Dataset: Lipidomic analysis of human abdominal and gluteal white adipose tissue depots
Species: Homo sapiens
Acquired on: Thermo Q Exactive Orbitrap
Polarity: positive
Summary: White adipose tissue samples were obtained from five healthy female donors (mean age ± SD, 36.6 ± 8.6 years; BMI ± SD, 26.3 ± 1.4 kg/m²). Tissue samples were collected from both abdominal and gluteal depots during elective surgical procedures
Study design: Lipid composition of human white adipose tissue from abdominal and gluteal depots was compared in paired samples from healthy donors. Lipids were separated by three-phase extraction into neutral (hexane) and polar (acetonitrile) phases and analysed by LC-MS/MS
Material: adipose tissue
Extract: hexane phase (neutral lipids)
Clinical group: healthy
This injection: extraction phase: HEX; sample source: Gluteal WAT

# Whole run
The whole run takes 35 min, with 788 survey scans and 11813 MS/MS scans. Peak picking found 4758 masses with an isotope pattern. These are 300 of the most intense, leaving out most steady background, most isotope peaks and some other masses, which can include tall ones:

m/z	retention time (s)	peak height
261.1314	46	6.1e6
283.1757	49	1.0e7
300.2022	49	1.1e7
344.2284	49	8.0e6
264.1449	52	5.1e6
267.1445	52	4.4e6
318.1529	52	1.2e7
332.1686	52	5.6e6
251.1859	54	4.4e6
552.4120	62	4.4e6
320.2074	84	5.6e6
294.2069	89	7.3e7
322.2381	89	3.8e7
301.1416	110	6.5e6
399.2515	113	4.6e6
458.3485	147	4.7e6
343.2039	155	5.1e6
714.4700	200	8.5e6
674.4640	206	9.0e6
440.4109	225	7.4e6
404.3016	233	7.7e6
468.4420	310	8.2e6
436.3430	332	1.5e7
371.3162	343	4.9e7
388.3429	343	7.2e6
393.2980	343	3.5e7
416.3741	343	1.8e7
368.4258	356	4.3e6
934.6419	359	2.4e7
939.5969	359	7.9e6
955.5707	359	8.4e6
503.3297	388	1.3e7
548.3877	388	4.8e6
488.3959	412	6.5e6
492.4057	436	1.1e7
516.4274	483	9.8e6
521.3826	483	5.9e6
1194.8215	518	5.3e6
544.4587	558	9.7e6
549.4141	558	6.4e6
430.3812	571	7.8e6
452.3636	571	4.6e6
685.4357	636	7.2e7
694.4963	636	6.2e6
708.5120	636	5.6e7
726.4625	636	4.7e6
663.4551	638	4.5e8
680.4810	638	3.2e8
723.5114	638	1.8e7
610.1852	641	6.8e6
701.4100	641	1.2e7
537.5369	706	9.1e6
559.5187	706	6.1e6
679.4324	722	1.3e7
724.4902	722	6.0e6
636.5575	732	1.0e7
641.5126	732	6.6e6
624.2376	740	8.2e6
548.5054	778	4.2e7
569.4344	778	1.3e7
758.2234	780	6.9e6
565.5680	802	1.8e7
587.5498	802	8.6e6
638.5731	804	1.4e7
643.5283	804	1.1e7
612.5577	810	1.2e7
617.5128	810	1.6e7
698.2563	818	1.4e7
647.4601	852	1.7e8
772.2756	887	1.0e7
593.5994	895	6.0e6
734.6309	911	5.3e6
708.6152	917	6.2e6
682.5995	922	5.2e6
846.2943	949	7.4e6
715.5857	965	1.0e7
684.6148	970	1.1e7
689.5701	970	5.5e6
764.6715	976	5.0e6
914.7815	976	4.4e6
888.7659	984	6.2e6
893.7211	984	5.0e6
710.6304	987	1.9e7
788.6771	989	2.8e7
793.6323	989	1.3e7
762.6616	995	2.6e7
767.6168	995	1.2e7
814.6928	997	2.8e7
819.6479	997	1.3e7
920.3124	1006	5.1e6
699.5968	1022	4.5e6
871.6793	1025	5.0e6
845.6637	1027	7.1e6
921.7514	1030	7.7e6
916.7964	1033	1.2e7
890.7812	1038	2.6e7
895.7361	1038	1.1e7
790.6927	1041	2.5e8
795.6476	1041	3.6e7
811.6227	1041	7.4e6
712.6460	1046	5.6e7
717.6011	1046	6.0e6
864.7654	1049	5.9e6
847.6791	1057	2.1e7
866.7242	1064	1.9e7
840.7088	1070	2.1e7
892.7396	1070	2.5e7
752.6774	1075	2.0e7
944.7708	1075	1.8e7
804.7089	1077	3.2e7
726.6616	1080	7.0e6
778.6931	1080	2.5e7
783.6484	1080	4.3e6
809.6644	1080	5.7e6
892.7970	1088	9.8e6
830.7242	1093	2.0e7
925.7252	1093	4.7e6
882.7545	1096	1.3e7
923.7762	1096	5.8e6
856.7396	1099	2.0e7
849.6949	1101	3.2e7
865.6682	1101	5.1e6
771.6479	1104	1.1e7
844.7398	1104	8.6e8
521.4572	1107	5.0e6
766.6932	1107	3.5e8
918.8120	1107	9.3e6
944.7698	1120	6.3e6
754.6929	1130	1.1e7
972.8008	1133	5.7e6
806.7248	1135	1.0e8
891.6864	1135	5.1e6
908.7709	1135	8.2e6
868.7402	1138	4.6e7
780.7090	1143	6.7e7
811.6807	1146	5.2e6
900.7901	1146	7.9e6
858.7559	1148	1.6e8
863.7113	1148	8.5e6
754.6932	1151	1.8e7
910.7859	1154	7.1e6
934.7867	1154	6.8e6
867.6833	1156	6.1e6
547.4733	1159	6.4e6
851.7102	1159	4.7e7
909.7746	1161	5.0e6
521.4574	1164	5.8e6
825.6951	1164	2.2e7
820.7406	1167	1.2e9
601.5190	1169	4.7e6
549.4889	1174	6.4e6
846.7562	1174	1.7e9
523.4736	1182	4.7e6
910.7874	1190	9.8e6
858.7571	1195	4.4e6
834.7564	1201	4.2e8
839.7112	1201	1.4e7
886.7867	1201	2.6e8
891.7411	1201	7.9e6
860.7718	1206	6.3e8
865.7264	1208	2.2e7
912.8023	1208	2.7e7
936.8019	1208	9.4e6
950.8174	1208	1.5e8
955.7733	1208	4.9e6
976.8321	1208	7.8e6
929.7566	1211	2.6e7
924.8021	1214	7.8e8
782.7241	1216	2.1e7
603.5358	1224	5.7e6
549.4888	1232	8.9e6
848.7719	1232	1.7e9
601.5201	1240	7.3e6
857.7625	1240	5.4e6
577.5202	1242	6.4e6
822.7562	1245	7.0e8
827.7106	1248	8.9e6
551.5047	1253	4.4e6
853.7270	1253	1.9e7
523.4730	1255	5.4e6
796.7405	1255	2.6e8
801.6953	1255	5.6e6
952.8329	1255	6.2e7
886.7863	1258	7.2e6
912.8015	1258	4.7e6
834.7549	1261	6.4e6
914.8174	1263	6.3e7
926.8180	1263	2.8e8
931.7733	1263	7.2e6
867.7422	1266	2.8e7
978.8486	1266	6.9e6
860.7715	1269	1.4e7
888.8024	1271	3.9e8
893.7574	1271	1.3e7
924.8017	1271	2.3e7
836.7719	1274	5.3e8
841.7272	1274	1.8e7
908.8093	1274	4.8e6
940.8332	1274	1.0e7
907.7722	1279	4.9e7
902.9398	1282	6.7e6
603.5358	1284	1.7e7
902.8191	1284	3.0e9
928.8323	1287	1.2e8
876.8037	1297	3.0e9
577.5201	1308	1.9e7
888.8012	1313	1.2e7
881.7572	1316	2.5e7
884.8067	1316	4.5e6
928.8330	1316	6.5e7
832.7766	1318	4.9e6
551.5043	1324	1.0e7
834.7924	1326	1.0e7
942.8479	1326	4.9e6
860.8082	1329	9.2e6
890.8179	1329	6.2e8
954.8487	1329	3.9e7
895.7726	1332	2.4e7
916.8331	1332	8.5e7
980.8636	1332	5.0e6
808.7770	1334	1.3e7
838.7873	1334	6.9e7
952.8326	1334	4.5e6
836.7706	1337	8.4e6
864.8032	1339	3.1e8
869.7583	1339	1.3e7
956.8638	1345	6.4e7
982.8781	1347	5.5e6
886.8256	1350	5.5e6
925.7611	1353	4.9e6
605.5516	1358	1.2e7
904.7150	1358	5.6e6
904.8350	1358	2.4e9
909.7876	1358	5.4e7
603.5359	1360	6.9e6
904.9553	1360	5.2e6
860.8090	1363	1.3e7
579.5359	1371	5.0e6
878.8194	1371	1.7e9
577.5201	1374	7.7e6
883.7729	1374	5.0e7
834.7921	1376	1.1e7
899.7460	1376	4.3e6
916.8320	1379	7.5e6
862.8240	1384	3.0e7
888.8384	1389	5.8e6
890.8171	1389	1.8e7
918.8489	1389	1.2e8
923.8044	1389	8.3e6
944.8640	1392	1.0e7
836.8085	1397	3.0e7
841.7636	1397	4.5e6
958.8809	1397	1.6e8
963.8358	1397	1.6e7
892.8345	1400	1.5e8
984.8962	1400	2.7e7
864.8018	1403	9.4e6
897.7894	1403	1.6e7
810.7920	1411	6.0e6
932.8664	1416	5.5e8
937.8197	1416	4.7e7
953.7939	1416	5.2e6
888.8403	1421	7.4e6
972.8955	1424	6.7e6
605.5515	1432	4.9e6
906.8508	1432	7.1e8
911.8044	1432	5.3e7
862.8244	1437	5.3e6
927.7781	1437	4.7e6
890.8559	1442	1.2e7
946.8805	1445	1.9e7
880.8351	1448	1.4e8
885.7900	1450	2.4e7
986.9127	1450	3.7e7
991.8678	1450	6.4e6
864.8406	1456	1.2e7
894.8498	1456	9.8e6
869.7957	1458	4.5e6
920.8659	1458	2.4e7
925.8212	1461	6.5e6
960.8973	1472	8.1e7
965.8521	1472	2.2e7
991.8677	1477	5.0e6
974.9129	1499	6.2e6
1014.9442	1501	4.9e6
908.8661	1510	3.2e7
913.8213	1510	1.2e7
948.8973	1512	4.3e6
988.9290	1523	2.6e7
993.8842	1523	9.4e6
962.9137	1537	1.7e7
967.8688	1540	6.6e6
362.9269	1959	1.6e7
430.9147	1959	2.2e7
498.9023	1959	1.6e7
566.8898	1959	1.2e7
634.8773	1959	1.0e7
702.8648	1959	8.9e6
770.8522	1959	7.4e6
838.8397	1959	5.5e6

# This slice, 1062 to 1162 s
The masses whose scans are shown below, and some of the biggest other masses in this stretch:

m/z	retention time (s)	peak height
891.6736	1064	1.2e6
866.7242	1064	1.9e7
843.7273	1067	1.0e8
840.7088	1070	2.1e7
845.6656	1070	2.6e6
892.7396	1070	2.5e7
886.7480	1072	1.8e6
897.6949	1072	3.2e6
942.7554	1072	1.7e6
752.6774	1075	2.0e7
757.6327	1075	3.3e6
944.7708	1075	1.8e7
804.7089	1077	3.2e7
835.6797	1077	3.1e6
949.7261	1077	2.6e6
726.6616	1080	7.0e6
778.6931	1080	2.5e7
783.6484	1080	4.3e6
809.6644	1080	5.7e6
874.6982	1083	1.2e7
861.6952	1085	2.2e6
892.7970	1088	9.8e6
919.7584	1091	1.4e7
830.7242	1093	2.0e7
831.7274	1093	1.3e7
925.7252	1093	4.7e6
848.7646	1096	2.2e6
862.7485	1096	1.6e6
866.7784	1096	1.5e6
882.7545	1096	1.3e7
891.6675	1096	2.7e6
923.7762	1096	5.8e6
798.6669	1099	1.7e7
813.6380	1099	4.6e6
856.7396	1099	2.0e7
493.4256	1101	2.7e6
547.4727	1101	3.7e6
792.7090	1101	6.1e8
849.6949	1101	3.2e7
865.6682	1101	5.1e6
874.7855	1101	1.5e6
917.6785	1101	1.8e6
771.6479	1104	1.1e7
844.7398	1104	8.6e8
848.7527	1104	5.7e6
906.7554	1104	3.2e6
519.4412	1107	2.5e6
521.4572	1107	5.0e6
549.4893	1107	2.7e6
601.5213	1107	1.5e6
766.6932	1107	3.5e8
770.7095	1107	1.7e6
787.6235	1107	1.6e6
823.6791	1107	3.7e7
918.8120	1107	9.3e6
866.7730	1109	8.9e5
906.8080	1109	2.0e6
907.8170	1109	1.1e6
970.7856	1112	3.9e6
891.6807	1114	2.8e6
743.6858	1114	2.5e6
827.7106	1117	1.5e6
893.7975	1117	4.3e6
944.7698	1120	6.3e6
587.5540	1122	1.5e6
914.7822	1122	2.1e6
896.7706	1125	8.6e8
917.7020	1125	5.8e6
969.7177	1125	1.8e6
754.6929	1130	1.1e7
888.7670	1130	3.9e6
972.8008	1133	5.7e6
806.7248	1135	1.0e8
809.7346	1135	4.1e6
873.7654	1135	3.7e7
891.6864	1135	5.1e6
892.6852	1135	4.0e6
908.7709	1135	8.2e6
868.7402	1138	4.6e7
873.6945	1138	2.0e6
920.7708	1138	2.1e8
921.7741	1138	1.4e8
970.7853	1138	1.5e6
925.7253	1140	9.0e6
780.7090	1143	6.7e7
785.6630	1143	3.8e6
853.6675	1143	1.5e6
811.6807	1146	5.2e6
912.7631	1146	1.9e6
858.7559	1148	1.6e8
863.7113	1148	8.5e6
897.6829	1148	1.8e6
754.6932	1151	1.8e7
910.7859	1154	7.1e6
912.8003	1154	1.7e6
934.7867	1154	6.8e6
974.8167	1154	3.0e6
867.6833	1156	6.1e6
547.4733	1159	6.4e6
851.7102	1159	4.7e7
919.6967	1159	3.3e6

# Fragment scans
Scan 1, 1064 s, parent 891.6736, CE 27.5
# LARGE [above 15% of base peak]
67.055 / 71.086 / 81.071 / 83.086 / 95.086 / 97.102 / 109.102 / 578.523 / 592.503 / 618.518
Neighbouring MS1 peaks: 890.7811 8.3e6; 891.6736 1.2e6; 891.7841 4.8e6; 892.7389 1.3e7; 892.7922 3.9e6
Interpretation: Fragments with one fitting formula: 109.102 C8H13+, 97.102 C7H13+, 95.086 C7H11+, 83.086 C6H11+, 81.071 C6H9+, 71.086 C5H11+, 67.055 C5H7+. No confident formula. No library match. The spectrum may be mixed.

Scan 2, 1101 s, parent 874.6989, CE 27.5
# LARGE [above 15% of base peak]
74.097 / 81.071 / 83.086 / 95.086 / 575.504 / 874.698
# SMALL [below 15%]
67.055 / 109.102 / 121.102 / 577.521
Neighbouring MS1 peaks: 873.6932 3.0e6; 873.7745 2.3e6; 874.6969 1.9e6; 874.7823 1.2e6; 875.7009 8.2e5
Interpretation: Ion formula C55H94NaO6+; adduct and structure open. Estimated probability 0.92. Class: Glycerolipids. What was isolated is the M+1 isotope of that ion.

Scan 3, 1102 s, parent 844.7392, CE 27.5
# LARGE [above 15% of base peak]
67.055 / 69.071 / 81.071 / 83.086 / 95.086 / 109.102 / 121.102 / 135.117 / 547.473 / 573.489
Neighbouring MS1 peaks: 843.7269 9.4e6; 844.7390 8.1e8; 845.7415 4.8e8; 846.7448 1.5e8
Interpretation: Lipid: TG 50:4 (C53H94O6, [M+NH4]+). Sum composition; the individual chains are not resolved.
Peak formulas, by exact mass:
67.055 C5H7+
69.071 C5H9+
81.071 C6H9+
83.086 C6H11+
95.086 C7H11+
109.102 C8H13+
547.473 C35H63O4+
573.489 C37H65O4+

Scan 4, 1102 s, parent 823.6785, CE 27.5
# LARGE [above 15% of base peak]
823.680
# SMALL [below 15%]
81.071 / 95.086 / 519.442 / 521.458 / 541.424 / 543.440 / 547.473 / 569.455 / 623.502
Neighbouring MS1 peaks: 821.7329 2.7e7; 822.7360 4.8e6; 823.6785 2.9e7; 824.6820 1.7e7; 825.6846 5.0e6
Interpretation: Best ion formula, uncertain: C51H92NaO6+.
Peak formulas, by exact mass:
81.071 C6H9+
95.086 C7H11+
541.424 C33H58NaO4+
543.440 C33H60NaO4+
569.455 C35H62NaO4+
623.502 C39H68NaO4+
823.680 precursor

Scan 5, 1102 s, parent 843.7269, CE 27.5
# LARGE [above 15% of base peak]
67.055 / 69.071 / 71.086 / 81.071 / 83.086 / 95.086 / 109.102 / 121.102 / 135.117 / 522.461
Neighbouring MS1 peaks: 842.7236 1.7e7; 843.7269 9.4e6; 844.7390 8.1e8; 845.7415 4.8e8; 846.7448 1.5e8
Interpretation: Best ion formula, uncertain: C53H96NO6+.

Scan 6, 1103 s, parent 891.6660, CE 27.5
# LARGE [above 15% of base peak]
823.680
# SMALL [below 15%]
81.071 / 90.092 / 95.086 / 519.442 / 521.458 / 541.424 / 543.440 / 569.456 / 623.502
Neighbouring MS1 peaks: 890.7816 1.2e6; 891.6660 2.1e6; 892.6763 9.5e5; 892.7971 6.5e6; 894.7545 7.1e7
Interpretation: Fragments with one fitting formula: 95.086 C7H11+, 90.092 C4H12NO+, 81.071 C6H9+. No confident formula. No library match.

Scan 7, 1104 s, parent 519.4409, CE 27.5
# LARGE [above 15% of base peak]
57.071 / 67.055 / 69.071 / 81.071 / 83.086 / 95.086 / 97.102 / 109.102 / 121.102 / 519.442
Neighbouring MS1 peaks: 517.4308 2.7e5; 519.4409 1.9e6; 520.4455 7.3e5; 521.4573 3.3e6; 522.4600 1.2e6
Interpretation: Elutes with scan 4, whose fragments include this mass, so it may be a piece broken off in the ion source. Without that clue: Best ion formula, uncertain: C33H59O4+. Estimated probability 0.76. Class: Glycerolipids.
Peak formulas, by exact mass:
57.071 C4H9+
67.055 C5H7+
69.071 C5H9+
81.071 C6H9+
83.086 C6H11+
95.086 C7H11+
97.102 C7H13+
109.102 C8H13+
519.442 precursor

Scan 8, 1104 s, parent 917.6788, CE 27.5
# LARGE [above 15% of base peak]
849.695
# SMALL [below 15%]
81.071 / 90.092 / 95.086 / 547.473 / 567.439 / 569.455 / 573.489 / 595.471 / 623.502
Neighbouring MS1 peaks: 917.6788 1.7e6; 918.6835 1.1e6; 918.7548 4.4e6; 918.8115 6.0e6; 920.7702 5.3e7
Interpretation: Fragments with one fitting formula: 95.086 C7H11+, 90.092 C4H12NO+. No confident formula. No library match.

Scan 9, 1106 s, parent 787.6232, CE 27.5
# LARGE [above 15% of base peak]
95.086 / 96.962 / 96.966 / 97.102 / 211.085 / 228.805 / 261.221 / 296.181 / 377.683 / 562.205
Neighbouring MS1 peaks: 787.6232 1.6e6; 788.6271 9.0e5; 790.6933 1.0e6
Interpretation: Ion formula C47H88KO6+; adduct and structure open. This ion alone may not settle the call. Some main peaks are unassigned, so the spectrum may be mixed.

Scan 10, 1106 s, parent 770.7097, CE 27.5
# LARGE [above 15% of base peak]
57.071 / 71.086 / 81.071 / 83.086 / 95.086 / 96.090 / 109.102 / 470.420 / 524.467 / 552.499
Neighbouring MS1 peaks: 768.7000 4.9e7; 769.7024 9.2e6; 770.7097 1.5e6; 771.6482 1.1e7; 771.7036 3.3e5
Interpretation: Fragments with one fitting formula: 109.102 C8H13+, 95.086 C7H11+, 83.086 C6H11+, 81.071 C6H9+, 71.086 C5H11+. No confident formula. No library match.

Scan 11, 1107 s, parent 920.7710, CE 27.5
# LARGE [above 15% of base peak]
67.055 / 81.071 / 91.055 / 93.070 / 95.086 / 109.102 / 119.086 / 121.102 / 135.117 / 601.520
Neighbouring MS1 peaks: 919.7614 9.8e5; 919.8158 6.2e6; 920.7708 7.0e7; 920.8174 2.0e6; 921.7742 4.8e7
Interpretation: [M+NH4]+ of TG 56:8, C59H98O6 (rule-based lipid annotation). Sum composition; the individual chains are not resolved.
Peak formulas, by exact mass:
67.055 C5H7+
81.071 C6H9+
91.055 C7H7+
93.070 C7H9+
95.086 C7H11+
109.102 C8H13+
119.086 C9H11+
601.520 C39H69O4+

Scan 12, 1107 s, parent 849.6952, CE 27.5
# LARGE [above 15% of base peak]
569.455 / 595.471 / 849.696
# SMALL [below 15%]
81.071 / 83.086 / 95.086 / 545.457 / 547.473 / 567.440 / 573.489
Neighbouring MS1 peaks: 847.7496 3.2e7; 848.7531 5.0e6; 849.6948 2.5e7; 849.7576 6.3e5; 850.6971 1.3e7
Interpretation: Appears at about the same time as scan 3, and together they fit one molecule, C53H94O6, as [M+NH4]+ there and [M+Na]+ here. That would make the ion C53H94NaO6+.
Peak formulas, by exact mass:
81.071 C6H9+
83.086 C6H11+
95.086 C7H11+
567.440 C35H60NaO4+
569.455 C35H62NaO4+
595.471 C37H64NaO4+
849.696 precursor

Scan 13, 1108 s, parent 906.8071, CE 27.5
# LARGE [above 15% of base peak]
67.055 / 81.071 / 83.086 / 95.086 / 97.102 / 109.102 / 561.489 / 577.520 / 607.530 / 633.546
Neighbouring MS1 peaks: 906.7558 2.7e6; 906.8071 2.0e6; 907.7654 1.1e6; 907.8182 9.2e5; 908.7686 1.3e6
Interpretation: Best ion formula, uncertain: C56H106NO7+. The spectrum may be mixed.

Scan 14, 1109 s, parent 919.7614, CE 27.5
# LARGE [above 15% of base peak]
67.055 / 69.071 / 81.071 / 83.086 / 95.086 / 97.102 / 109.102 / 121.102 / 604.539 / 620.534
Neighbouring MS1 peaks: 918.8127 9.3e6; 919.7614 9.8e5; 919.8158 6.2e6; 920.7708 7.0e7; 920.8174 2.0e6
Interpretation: Best ion formula, uncertain: C59H100NO6+. The spectrum may be mixed.

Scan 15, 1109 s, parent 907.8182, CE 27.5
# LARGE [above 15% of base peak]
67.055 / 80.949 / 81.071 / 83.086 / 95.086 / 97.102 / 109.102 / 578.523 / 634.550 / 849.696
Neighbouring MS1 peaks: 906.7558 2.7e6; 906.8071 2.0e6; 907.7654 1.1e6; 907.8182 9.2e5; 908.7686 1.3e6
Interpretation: Fragments with one fitting formula: 109.102 C8H13+, 97.102 C7H13+, 95.086 C7H11+, 83.086 C6H11+, 81.071 C6H9+, 67.055 C5H7+. No confident formula. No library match. The spectrum may be mixed.

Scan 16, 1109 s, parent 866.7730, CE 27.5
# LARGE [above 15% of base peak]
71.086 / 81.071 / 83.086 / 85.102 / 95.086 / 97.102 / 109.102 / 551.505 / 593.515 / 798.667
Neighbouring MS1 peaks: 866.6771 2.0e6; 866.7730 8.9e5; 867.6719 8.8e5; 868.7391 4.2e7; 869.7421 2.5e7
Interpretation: Fragments with one fitting formula: 109.102 C8H13+, 97.102 C7H13+, 95.086 C7H11+, 85.102 C6H13+, 83.086 C6H11+, 81.071 C6H9+, 71.086 C5H11+. No confident formula. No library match. The spectrum may be mixed.

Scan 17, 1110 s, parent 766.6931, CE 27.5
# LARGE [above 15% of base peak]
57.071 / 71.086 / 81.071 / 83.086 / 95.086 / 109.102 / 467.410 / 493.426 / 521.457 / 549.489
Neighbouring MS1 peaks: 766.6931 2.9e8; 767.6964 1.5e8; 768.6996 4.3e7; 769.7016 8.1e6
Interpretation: Comes out with scan 9, and together they fit one molecule, C47H88O6, as [M+K]+ there and [M+NH4]+ here. Level 3: TG 44:1 | C47H88O6 | [M+NH4]+. Only the total of carbons and double bonds is known.
Peak formulas, by exact mass:
57.071 C4H9+
71.086 C5H11+
81.071 C6H9+
83.086 C6H11+
95.086 C7H11+
109.102 C8H13+
467.410 C29H55O4+
493.426 C31H57O4+
521.457 C33H61O4+
549.489 C35H65O4+

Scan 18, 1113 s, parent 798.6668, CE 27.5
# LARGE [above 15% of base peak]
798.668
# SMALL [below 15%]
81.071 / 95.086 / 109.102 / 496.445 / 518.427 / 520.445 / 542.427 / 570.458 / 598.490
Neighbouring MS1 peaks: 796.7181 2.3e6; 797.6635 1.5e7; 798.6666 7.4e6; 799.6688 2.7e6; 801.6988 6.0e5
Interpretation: Ion formula C49H90NaO6+; adduct and structure open. Estimated probability 0.91. Class: Glycerolipids. What was isolated is the M+1 isotope of that ion.

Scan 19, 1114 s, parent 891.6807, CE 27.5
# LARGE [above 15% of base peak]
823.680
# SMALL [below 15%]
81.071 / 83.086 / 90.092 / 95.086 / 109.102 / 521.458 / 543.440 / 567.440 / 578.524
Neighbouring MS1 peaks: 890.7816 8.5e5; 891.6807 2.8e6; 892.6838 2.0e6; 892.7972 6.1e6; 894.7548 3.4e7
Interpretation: Fragments with one fitting formula: 95.086 C7H11+, 90.092 C4H12NO+, 81.071 C6H9+. No confident formula. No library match.

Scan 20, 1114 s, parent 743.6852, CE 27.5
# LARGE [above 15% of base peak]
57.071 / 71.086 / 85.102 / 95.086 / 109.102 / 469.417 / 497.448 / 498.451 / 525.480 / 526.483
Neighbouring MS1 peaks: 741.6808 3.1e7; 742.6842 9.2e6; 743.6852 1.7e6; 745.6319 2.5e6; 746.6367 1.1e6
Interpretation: Fragments with one fitting formula: 109.102 C8H13+, 95.086 C7H11+, 85.102 C6H13+, 71.086 C5H11+. No confident formula. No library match.

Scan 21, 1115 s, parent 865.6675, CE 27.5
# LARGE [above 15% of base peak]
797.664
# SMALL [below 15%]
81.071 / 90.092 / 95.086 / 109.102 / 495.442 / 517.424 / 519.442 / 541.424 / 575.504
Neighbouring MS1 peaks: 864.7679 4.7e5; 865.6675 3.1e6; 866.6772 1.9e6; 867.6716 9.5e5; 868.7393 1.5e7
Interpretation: This mass peaks at the same time as that of scan 3, and together they fit one molecule, C53H94O6, as [M+NH4]+ there and [M+K]+ here. That would make the ion C53H94KO6+.

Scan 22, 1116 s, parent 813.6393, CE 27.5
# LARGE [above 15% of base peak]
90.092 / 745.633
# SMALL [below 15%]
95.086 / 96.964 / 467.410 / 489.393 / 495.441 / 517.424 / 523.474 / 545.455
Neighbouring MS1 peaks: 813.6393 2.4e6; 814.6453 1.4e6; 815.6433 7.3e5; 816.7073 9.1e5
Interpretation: Best ion formula, uncertain: C47H90O8P+. A better scan would help confirm this.

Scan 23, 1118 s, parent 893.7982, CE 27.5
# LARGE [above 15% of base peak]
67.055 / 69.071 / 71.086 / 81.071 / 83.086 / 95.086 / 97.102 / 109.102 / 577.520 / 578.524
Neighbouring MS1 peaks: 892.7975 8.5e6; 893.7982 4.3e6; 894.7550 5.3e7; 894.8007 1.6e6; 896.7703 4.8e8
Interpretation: Ion formula C55H106NO7+; adduct and structure open. What was isolated is the M+1 isotope of that ion. Estimated probability 0.92.

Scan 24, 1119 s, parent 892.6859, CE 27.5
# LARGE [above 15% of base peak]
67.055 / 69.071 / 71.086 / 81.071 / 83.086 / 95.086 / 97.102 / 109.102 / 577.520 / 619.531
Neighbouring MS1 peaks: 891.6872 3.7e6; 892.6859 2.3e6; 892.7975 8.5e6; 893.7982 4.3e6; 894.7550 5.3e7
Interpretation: Fragments with one fitting formula: 109.102 C8H13+, 97.102 C7H13+, 95.086 C7H11+, 83.086 C6H11+, 81.071 C6H9+, 71.086 C5H11+, 69.071 C5H9+, 67.055 C5H7+. No confident formula. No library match. The spectrum may be mixed.

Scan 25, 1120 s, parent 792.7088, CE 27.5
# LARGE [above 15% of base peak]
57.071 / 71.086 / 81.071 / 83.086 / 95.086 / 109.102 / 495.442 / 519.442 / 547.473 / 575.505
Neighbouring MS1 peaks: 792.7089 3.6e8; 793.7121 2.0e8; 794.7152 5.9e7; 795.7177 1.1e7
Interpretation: triacylglycerol; TG 46:2; C49H90O6; [M+NH4]+.
Peak formulas, by exact mass:
57.071 C4H9+
71.086 C5H11+
81.071 C6H9+
83.086 C6H11+
95.086 C7H11+
109.102 C8H13+
495.442 C31H59O4+
519.442 C33H59O4+
547.473 C35H63O4+
575.505 C37H67O4+

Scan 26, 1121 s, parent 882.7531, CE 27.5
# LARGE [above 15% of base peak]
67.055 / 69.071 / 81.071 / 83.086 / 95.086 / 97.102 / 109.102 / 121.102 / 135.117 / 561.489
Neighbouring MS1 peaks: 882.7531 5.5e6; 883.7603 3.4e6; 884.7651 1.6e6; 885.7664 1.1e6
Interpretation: [M+NH4]+ of TG 53:6, C56H96O6 (rule-based lipid annotation).
Peak formulas, by exact mass:
67.055 C5H7+
69.071 C5H9+
81.071 C6H9+
83.086 C6H11+
95.086 C7H11+
97.102 C7H13+
109.102 C8H13+
561.489 C36H65O4+

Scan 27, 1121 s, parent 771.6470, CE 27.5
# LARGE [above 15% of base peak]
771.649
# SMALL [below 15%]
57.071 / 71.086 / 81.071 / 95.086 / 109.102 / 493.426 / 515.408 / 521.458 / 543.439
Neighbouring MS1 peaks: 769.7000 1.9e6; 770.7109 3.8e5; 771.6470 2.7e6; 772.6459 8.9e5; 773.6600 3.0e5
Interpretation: Comes out with scan 17, and together they fit one molecule, C47H88O6, as [M+NH4]+ there and [M+Na]+ here. The ion is then C47H88NaO6+.
Peak formulas, by exact mass:
57.071 C4H9+
71.086 C5H11+
81.071 C6H9+
95.086 C7H11+
109.102 C8H13+
515.408 C31H56NaO4+
543.439 C33H60NaO4+
771.649 precursor

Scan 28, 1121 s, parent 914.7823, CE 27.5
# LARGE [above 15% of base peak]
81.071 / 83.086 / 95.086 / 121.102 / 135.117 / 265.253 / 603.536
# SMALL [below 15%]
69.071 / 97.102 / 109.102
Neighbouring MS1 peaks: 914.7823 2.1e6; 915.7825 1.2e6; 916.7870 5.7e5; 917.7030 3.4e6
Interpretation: Best ion formula, uncertain: C55H105NNaO7+. This ion alone may not settle the call. Estimated probability 0.85.
Peak formulas, by exact mass:
69.071 C5H9+
81.071 C6H9+
83.086 C6H11+
95.086 C7H11+
97.102 C7H13+
109.102 C8H13+
265.253 C18H33O+

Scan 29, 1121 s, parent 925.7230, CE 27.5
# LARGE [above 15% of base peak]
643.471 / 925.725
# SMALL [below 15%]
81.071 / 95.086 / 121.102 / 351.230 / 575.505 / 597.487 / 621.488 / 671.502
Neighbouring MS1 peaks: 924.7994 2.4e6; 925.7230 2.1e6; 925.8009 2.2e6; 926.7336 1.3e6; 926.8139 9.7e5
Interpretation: This mass peaks at the same time as that of scan 11, and the two masses fit one molecule, C59H98O6, as [M+NH4]+ there and [M+Na]+ here. That would make the ion C59H98NaO6+.
Peak formulas, by exact mass:
81.071 C6H9+
95.086 C7H11+
351.230 C22H32NaO2+
597.487 C37H66NaO4+
621.488 C39H66NaO4+
643.471 C41H64NaO4+
671.502 C43H68NaO4+
925.725 precursor

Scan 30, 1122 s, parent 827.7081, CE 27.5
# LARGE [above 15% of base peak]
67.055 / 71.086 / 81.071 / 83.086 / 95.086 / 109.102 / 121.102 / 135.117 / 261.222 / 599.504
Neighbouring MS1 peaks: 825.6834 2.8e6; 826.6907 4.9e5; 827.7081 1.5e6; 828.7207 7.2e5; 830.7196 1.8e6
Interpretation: Fragments with one fitting formula: 109.102 C8H13+, 95.086 C7H11+, 83.086 C6H11+, 81.071 C6H9+, 71.086 C5H11+, 67.055 C5H7+. No confident formula. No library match.

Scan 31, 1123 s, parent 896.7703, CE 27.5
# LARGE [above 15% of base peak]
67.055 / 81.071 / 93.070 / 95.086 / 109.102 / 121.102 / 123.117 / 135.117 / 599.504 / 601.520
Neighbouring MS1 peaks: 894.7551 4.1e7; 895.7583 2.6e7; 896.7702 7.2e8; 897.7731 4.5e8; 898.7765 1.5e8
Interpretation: Lipid: TG 54:6 (C57H98O6, [M+NH4]+).
Peak formulas, by exact mass:
67.055 C5H7+
81.071 C6H9+
93.070 C7H9+
95.086 C7H11+
109.102 C8H13+
599.504 C39H67O4+
601.520 C39H69O4+

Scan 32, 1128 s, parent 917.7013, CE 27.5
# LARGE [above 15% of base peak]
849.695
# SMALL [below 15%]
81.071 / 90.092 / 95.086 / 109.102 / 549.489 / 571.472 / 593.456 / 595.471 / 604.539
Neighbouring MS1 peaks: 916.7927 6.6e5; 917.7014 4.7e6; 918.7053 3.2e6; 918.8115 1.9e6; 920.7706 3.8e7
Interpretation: Appears at about the same time as scan 31, and together they fit one molecule, C57H98O6, as [M+NH4]+ there and [M+K]+ here. The ion is then C57H98KO6+.

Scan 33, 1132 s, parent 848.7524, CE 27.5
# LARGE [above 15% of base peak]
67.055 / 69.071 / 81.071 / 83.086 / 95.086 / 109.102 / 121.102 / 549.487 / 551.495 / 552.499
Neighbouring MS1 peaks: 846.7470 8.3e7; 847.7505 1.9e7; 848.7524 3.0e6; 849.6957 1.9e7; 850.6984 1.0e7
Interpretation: Fragments with one fitting formula: 109.102 C8H13+, 95.086 C7H11+, 83.086 C6H11+, 81.071 C6H9+, 69.071 C5H9+, 67.055 C5H7+. No confident formula. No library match.

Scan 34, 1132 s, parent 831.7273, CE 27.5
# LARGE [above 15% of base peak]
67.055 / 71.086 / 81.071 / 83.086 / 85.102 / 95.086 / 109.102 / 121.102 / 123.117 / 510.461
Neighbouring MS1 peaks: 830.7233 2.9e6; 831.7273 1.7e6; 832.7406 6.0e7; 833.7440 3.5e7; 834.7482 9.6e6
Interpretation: Best ion formula, uncertain: C52H96NO6+.

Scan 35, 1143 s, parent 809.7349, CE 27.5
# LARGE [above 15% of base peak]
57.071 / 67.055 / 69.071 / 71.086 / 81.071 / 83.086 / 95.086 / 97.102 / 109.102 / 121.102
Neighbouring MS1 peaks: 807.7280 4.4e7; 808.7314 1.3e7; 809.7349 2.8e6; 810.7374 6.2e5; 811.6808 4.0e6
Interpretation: Ion formula C49H97N2O6+; adduct and structure open. This ion alone may not settle the call. Estimated probability 0.97.
Peak formulas, by exact mass:
57.071 C4H9+
67.055 C5H7+
69.071 C5H9+
71.086 C5H11+
81.071 C6H9+
83.086 C6H11+
95.086 C7H11+
97.102 C7H13+
109.102 C8H13+

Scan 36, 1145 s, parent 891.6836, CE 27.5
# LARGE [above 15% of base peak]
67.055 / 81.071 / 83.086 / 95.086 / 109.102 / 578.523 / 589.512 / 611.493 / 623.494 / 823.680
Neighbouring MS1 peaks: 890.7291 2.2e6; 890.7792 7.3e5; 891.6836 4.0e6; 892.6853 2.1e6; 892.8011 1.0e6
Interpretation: Ion formula C55H96KO6+; adduct and structure open. Estimated probability 0.95. Class: Glycerolipids. This ion alone may not settle the call.
Peak formulas, by exact mass:
67.055 C5H7+
81.071 C6H9+
83.086 C6H11+
95.086 C7H11+
109.102 C8H13+
578.523 C39H71K+•

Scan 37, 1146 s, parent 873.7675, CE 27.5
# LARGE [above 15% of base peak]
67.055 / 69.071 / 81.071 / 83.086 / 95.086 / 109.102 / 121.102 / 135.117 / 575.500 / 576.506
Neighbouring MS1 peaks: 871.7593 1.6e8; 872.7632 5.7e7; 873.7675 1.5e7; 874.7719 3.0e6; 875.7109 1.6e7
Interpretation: Ion formula C54H101N2O6+; adduct and structure open. This ion alone may not settle the call. Estimated probability 0.98.
Peak formulas, by exact mass:
67.055 C5H7+
69.071 C5H9+
81.071 C6H9+
83.086 C6H11+
95.086 C7H11+
109.102 C8H13+

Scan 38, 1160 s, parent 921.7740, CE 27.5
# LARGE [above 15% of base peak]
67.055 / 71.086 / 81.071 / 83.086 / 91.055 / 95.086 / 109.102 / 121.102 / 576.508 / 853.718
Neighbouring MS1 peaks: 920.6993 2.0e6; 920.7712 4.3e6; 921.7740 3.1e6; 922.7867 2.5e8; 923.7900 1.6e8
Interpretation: Ion formula C59H102NO6+; adduct and structure open. Estimated probability 0.96. Class: Glycerolipids. What was isolated is the M+1 isotope of that ion.

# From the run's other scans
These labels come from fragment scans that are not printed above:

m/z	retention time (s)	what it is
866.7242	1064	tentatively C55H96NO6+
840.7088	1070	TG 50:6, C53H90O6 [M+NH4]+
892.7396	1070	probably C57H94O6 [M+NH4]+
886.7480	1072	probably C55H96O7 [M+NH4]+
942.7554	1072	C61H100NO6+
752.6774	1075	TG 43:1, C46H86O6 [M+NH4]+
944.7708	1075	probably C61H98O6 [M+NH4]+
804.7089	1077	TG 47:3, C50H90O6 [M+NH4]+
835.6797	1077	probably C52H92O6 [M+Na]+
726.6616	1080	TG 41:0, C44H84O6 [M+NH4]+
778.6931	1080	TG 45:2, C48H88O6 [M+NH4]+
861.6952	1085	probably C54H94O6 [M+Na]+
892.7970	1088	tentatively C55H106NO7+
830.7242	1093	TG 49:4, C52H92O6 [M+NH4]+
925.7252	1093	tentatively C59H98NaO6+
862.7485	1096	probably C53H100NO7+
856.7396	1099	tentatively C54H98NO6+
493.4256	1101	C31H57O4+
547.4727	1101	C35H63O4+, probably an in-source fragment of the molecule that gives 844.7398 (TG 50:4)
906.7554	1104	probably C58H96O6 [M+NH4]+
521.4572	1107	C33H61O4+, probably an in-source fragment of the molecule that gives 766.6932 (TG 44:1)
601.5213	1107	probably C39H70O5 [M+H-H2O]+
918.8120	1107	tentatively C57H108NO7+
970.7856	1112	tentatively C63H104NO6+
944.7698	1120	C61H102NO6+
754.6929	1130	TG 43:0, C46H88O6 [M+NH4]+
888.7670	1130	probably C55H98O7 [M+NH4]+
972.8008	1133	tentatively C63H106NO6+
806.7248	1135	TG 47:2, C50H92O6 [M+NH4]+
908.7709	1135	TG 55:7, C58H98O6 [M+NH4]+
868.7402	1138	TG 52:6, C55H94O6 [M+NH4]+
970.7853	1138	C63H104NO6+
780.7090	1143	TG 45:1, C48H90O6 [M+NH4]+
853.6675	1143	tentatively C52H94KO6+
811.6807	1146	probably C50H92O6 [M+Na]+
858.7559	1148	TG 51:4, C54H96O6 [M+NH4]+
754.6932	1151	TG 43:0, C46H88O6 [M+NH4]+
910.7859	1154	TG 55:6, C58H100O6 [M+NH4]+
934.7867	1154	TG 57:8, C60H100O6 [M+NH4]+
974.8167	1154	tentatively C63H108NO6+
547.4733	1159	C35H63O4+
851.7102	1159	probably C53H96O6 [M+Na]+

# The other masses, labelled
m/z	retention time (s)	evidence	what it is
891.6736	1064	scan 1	not assigned
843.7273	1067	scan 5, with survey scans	probably an isotope peak of 842.7239
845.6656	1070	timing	probably [M+Na]+ of the molecule that gives 840.7088 (TG 50:6)
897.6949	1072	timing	probably [M+Na]+ of the molecule that gives 892.7396 (C57H94O6)
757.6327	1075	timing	probably [M+Na]+ of the molecule that gives 752.6774 (TG 43:1)
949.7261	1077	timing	probably [M+Na]+ of the molecule that gives 944.7708 (C61H98O6)
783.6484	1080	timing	probably [M+Na]+ of the molecule that gives 778.6931 (TG 45:2)
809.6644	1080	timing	probably [M+Na]+ of the molecule that gives 804.7089 (TG 47:3)
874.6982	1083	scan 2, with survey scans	probably an isotope peak of 873.6948
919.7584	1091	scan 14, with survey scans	probably an isotope peak of 918.7551
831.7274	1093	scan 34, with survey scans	probably an isotope peak of 830.7242
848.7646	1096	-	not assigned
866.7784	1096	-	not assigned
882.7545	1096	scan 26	TG 53:6, C56H96O6 [M+NH4]+
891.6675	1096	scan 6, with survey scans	probably an isotope peak of 889.6692
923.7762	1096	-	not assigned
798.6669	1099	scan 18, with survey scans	probably an isotope peak of 797.6636
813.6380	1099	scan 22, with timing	tentatively C47H90O8P+, though it may just be [M+K]+ of the molecule that gives 792.7090 (TG 46:2)
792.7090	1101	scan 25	TG 46:2, C49H90O6 [M+NH4]+
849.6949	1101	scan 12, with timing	probably [M+Na]+ of the molecule that gives 844.7398 (TG 50:4)
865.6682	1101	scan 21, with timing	probably [M+K]+ of the molecule that gives 844.7398 (TG 50:4)
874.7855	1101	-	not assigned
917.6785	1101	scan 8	not assigned
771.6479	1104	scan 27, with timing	probably [M+Na]+ of the molecule that gives 766.6932 (TG 44:1)
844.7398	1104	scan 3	TG 50:4, C53H94O6 [M+NH4]+
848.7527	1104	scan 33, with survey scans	probably an isotope peak of 844.7398
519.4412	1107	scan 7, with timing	C33H59O4+, probably an in-source fragment of the molecule that gives 792.7090 (TG 46:2)
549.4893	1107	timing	probably an in-source fragment of the molecule that gives 766.6932 (TG 44:1)
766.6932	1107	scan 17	TG 44:1, C47H88O6 [M+NH4]+
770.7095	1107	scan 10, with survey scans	probably an isotope peak of 766.6932
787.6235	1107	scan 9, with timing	probably [M+K]+ of the molecule that gives 766.6932 (TG 44:1)
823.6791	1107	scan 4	tentatively C51H92NaO6+
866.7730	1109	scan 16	not assigned
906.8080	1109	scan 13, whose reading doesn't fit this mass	not assigned
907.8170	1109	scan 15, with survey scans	probably an isotope peak of 906.8080
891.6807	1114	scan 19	not assigned
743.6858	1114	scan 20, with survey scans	probably an isotope peak of 740.6773
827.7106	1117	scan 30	not assigned
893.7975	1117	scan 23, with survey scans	probably an isotope peak of 892.7980
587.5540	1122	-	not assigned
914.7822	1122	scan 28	tentatively C55H105NNaO7+
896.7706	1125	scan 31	TG 54:6, C57H98O6 [M+NH4]+
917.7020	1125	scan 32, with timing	probably [M+K]+ of the molecule that gives 896.7706 (TG 54:6)
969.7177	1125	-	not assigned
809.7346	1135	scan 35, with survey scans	probably an isotope peak of 806.7248, and not the ion that its scan alone suggests
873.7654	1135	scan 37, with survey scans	probably an isotope peak of 870.7555, and not the ion that its scan alone suggests
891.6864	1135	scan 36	probably C55H96KO6+
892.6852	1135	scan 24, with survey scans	probably an isotope peak of 891.6864
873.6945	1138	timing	probably [M+Na]+ of the molecule that gives 868.7402 (TG 52:6)
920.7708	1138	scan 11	TG 56:8, C59H98O6 [M+NH4]+
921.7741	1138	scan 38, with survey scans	probably an isotope peak of 920.7708
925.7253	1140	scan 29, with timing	probably [M+Na]+ of the molecule that gives 920.7708 (TG 56:8)
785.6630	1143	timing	probably [M+Na]+ of the molecule that gives 780.7090 (TG 45:1)
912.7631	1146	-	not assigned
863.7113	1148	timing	probably [M+Na]+ of the molecule that gives 858.7559 (TG 51:4)
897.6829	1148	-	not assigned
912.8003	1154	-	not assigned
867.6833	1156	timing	probably [M+K]+ of the molecule that gives 851.7102 (C53H96O6)
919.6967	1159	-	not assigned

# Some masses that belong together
- At 1070 s, 2 masses probably come from one molecule, TG 50:6 (C53H90O6): 840.7088 [M+NH4]+ and 845.6656 [M+Na]+.
- At 1070 s, 2 masses probably come from one molecule, C57H94O6: 892.7396 [M+NH4]+ and 897.6949 [M+Na]+.
- At 1075 s, 2 masses probably come from one molecule, TG 43:1 (C46H86O6): 752.6774 [M+NH4]+ and 757.6327 [M+Na]+.
- At 1075 s, 2 masses probably come from one molecule, C61H98O6: 944.7708 [M+NH4]+ and 949.7261 [M+Na]+.
- At 1077 s, 2 masses probably come from one molecule, TG 47:3 (C50H90O6): 804.7089 [M+NH4]+ and 809.6644 [M+Na]+.
- At 1080 s, 2 masses probably come from one molecule, TG 45:2 (C48H88O6): 778.6931 [M+NH4]+ and 783.6484 [M+Na]+.
- At 1101 s, 2 masses probably come from one molecule, TG 46:2 (C49H90O6): 792.7090 [M+NH4]+ and 519.4412 fragment.
- At 1104 s, 4 masses probably come from one molecule, TG 50:4 (C53H94O6): 844.7398 [M+NH4]+, 849.6949 [M+Na]+, 865.6682 [M+K]+ and 547.4727 fragment.
- At 1107 s, 5 masses probably come from one molecule, TG 44:1 (C47H88O6): 766.6932 [M+NH4]+, 771.6479 [M+Na]+, 787.6235 [M+K]+, 521.4572 fragment and 549.4893 fragment.
- At 1125 s, 2 masses probably come from one molecule, TG 54:6 (C57H98O6): 896.7706 [M+NH4]+ and 917.7020 [M+K]+.
- At 1138 s, 2 masses probably come from one molecule, TG 56:8 (C59H98O6): 920.7708 [M+NH4]+ and 925.7253 [M+Na]+.
- At 1138 s, 2 masses probably come from one molecule, TG 52:6 (C55H94O6): 868.7402 [M+NH4]+ and 873.6945 [M+Na]+.
- At 1143 s, 2 masses probably come from one molecule, TG 45:1 (C48H90O6): 780.7090 [M+NH4]+ and 785.6630 [M+Na]+.
- At 1148 s, 2 masses probably come from one molecule, TG 51:4 (C54H96O6): 858.7559 [M+NH4]+ and 863.7113 [M+Na]+.
- At 1159 s, 2 masses probably come from one molecule, C53H96O6: 851.7102 [M+Na]+ and 867.6833 [M+K]+.